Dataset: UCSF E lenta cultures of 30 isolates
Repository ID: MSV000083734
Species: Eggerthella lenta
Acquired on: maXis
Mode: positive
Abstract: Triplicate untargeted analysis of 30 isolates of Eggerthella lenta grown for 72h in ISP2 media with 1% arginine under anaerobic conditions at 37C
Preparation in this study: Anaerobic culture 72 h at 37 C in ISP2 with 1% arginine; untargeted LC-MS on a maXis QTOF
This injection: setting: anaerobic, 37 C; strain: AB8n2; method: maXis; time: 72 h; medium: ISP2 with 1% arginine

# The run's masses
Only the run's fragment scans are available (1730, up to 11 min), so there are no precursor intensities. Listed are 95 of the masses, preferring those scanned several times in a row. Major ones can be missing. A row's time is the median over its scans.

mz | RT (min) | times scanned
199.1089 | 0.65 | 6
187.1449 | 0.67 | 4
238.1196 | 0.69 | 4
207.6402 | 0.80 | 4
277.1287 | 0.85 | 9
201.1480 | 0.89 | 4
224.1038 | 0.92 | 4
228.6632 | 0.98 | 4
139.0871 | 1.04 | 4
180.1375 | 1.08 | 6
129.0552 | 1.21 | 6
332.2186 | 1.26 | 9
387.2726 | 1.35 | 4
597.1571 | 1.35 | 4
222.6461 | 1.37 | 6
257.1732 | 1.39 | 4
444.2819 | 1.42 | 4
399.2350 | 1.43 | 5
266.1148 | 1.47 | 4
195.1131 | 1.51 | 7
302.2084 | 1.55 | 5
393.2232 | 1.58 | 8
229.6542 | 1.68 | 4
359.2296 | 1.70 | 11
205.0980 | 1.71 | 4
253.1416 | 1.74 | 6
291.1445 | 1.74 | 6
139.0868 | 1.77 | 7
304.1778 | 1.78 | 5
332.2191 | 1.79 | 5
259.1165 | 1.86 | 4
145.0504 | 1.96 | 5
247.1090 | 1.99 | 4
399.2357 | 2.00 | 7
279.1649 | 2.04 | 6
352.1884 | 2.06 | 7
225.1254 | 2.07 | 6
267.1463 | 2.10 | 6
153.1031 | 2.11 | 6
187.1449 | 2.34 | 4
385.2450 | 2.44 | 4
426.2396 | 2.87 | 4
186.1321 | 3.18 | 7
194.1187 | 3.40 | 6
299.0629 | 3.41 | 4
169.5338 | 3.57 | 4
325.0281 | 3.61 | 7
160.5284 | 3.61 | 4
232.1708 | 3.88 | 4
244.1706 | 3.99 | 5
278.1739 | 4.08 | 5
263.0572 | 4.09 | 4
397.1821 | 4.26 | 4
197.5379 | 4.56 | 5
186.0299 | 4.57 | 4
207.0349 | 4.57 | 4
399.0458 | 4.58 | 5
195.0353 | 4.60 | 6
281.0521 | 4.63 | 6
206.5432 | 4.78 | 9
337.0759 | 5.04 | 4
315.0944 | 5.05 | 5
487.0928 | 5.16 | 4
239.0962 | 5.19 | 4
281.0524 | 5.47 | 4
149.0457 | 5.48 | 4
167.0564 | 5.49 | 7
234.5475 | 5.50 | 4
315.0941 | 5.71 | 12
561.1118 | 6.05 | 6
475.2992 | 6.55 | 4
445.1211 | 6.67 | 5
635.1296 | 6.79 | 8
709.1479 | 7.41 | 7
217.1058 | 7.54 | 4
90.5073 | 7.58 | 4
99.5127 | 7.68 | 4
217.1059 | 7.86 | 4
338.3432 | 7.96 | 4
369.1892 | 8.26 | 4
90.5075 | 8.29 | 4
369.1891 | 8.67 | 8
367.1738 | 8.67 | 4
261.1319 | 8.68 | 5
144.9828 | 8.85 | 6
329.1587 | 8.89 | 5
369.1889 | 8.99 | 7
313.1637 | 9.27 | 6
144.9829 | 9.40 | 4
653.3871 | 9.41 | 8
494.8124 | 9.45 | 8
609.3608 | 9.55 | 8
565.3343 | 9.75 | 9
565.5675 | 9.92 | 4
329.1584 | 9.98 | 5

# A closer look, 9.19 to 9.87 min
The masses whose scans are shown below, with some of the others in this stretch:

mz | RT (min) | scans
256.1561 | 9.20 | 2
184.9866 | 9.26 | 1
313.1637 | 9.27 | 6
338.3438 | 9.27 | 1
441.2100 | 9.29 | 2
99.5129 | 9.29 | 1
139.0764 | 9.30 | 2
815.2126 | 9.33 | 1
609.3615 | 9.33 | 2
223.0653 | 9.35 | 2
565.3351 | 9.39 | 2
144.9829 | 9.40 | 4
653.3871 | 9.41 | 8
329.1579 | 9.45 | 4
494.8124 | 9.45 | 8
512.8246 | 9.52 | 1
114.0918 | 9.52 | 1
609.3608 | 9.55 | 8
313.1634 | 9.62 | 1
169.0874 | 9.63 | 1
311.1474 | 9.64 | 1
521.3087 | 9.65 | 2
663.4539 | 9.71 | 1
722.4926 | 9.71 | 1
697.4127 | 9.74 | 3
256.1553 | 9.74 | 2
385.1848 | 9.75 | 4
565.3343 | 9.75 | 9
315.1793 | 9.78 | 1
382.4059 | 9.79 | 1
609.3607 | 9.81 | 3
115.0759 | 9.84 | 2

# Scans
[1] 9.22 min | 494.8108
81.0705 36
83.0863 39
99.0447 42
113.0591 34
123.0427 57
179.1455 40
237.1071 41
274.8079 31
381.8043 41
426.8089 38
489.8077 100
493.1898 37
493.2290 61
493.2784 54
Fragments with one fitting formula: 99.0447 C5H7O2+, 83.0863 C6H11+, 81.0705 C6H9+.

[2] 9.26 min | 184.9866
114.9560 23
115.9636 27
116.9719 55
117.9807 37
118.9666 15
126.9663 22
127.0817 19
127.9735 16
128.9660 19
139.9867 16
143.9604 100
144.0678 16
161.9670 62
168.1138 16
Likely inorganic or metal-containing ion. Confidence 0.65.

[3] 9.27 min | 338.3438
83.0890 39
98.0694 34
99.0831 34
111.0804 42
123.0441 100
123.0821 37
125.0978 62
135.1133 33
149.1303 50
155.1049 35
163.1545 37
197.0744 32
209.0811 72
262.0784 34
Ion formula probably C22H44NO+. This scan alone may not settle the call. Some main peaks are unassigned, so the spectrum may be mixed.

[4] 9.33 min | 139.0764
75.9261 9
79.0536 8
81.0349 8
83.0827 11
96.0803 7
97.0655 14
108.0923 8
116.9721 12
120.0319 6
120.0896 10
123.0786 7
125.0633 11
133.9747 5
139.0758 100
The ion is C8H11O2+. This scan alone may not settle the call.

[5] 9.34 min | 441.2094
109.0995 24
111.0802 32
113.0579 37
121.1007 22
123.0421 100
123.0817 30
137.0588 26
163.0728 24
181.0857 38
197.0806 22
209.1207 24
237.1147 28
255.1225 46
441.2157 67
Fragments with one fitting formula: 121.1007 C9H13+.

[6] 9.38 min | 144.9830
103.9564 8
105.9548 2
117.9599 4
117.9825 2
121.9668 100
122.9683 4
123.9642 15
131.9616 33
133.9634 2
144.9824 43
Likely inorganic or metal-containing ion. Confidence 0.80.

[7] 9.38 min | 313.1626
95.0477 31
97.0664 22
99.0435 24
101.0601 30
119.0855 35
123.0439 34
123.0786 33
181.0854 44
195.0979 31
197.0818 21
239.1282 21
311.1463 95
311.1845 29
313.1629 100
Fragments with one fitting formula: 119.0855 C9H11+.

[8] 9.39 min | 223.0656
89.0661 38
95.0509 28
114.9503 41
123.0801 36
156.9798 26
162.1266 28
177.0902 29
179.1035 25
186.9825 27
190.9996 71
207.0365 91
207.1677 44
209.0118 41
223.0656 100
Ion formula probably C14H8FN2+. Possibly formed in the source. Some main peaks are unassigned, so the spectrum may be mixed.

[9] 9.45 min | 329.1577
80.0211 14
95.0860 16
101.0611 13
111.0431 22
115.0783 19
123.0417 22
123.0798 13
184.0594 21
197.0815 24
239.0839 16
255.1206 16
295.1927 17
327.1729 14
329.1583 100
Ion formula probably C14H26NaO7+. Another ion of the same compound would help confirm this.

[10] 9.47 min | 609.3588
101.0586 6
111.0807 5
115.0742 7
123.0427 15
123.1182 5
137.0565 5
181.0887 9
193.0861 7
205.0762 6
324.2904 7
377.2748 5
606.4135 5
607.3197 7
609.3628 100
Ion formula probably C31H54NaO10+. This scan alone may not settle the call.

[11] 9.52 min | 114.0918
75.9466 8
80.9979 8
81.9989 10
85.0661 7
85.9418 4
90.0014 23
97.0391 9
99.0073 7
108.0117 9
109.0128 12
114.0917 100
Ion formula probably C6H12NO+.

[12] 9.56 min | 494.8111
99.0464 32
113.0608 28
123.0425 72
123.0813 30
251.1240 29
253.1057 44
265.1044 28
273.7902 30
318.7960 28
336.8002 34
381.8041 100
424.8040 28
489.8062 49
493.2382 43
Fragments with one fitting formula: 123.0813 C8H11O+, 113.0608 C6H9O2+.

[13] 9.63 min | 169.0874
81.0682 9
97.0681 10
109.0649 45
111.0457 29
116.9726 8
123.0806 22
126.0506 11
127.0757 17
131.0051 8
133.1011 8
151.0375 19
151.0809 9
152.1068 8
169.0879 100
Losses from the precursor: C2H2O to 127.0757, CH2O2 to 123.0806.

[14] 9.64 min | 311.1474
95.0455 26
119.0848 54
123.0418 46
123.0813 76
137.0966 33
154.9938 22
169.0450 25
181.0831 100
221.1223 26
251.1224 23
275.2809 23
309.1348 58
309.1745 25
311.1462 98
Ion formula probably C14H24NaO6+.

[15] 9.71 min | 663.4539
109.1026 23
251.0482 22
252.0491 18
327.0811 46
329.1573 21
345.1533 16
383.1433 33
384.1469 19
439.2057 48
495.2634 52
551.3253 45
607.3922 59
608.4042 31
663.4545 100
Tentatively Tris(2,4-di-tert-butylphenyl)phosphate, CC(C)(C)c1ccc(OP(=O)(Oc2ccc(C(C)(C)C)cc2C(C)(C)C)Oc2ccc(C(C)(C)C)cc2C(C)(C)C)c(C(C)(C)C)c1 or a related isomer (C42H63O4P, [M+H]+).

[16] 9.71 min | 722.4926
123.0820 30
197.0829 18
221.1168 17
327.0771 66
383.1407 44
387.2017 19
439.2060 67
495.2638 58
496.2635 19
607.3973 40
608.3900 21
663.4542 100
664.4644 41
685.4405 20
No confident match or formula.

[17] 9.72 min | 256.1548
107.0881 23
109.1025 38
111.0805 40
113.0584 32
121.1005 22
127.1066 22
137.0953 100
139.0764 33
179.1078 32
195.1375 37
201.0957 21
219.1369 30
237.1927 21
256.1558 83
Ion formula probably C13H22NO4+. This scan alone may not settle the call.

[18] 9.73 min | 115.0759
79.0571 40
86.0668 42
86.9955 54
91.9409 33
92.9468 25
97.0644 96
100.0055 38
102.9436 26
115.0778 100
Ion C6H11O2+, likely [M+H]+ of C6H10O2; structure open.

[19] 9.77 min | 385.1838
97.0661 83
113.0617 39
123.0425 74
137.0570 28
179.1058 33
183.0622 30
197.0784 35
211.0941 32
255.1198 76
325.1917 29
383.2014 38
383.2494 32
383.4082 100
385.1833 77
Unknown.

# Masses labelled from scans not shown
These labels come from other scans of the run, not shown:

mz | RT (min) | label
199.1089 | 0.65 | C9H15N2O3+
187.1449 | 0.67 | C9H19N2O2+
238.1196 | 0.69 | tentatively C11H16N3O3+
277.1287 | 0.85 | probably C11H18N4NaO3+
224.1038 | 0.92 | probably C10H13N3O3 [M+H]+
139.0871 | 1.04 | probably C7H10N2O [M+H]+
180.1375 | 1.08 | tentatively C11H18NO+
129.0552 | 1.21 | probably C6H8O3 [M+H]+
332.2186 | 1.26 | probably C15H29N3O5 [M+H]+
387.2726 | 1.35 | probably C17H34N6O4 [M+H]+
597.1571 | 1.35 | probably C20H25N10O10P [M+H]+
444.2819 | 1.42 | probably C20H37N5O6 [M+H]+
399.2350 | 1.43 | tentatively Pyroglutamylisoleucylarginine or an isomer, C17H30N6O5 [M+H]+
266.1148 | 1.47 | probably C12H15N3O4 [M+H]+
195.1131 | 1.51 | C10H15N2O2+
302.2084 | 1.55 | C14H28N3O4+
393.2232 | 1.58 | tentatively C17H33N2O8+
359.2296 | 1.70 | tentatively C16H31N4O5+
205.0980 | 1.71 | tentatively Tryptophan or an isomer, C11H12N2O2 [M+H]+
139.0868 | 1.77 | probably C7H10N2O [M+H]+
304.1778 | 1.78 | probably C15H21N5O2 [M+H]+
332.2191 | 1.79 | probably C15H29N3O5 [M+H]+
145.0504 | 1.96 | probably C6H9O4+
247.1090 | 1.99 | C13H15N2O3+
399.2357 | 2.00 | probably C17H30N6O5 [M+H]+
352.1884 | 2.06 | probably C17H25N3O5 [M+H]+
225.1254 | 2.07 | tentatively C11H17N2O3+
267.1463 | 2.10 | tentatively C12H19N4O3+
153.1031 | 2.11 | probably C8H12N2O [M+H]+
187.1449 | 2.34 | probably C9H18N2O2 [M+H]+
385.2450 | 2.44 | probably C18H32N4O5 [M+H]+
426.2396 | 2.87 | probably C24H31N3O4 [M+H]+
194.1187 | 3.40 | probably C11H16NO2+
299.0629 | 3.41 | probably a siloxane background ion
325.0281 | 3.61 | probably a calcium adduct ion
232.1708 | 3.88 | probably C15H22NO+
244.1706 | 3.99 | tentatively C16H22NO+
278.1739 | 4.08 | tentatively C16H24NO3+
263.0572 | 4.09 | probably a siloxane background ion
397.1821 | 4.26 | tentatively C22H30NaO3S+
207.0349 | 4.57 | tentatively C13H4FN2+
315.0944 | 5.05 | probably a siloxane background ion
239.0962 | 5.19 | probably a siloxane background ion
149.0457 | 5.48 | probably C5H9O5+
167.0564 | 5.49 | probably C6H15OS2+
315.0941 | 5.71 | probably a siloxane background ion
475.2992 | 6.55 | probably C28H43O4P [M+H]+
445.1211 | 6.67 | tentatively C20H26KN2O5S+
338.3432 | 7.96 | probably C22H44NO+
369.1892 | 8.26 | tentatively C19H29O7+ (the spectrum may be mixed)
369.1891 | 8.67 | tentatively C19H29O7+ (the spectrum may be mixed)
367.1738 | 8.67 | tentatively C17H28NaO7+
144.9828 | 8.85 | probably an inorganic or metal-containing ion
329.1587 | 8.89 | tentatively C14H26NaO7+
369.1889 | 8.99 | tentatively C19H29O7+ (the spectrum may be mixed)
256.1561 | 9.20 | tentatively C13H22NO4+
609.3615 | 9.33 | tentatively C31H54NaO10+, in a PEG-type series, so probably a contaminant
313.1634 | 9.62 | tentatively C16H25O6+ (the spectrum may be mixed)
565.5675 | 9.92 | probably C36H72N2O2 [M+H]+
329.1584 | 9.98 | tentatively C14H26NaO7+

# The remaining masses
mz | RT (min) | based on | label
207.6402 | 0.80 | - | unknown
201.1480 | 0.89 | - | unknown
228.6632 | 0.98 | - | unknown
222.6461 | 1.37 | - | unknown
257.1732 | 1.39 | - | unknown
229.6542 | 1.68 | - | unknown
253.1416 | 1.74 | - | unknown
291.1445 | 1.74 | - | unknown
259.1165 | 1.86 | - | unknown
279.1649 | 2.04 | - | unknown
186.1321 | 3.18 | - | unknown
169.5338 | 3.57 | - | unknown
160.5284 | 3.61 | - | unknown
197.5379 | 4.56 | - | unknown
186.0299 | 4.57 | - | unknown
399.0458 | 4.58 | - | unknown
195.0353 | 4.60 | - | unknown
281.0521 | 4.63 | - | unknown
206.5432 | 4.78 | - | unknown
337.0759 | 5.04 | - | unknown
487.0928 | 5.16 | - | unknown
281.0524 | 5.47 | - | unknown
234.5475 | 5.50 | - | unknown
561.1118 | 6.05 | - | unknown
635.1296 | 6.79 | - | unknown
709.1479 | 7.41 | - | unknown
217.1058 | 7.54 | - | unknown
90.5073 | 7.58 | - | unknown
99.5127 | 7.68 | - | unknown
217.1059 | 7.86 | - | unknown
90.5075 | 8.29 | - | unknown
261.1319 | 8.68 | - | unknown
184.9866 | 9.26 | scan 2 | probably an inorganic or metal-containing ion
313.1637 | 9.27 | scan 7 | unknown
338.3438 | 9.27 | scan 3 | tentatively C22H44NO+ (the spectrum may be mixed)
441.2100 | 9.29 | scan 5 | unknown
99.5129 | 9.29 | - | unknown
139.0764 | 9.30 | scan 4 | probably C8H11O2+
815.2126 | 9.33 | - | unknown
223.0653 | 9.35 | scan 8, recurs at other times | tentatively C14H8FN2+ (the spectrum may be mixed) (perhaps background, or a peak's tail)
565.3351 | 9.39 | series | likely a PEG-type polymer or detergent, in a series 44.026 Da apart in neutral mass
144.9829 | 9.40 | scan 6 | probably an inorganic or metal-containing ion
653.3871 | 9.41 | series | likely a PEG-type polymer or detergent, in a series 44.026 Da apart in neutral mass
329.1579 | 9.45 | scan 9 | tentatively C14H26NaO7+
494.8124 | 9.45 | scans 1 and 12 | unknown
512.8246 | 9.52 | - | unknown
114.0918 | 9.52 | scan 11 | tentatively C6H12NO+
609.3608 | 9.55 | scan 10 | tentatively C31H54NaO10+, in a PEG-type series, so probably a contaminant
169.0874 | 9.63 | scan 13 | unknown
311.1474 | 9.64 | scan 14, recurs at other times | tentatively C14H24NaO6+ (perhaps background, or a peak's tail)
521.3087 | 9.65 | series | likely a PEG-type polymer or detergent, in a series 44.026 Da apart in neutral mass
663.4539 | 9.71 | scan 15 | tentatively Tris(2,4-di-tert-butylphenyl)phosphate or an isomer, C42H63O4P [M+H]+, usually a lab contaminant
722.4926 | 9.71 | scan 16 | unknown
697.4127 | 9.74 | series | likely a PEG-type polymer or detergent, in a series 44.026 Da apart in neutral mass
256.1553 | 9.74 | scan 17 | tentatively C13H22NO4+
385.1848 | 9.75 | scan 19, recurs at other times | unknown (perhaps background, or a peak's tail)
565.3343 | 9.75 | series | likely a PEG-type polymer or detergent, in a series 44.026 Da apart in neutral mass
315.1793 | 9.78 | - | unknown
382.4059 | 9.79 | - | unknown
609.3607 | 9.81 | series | likely a PEG-type polymer or detergent, in a series 44.026 Da apart in neutral mass
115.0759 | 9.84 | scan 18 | probably C6H10O2 [M+H]+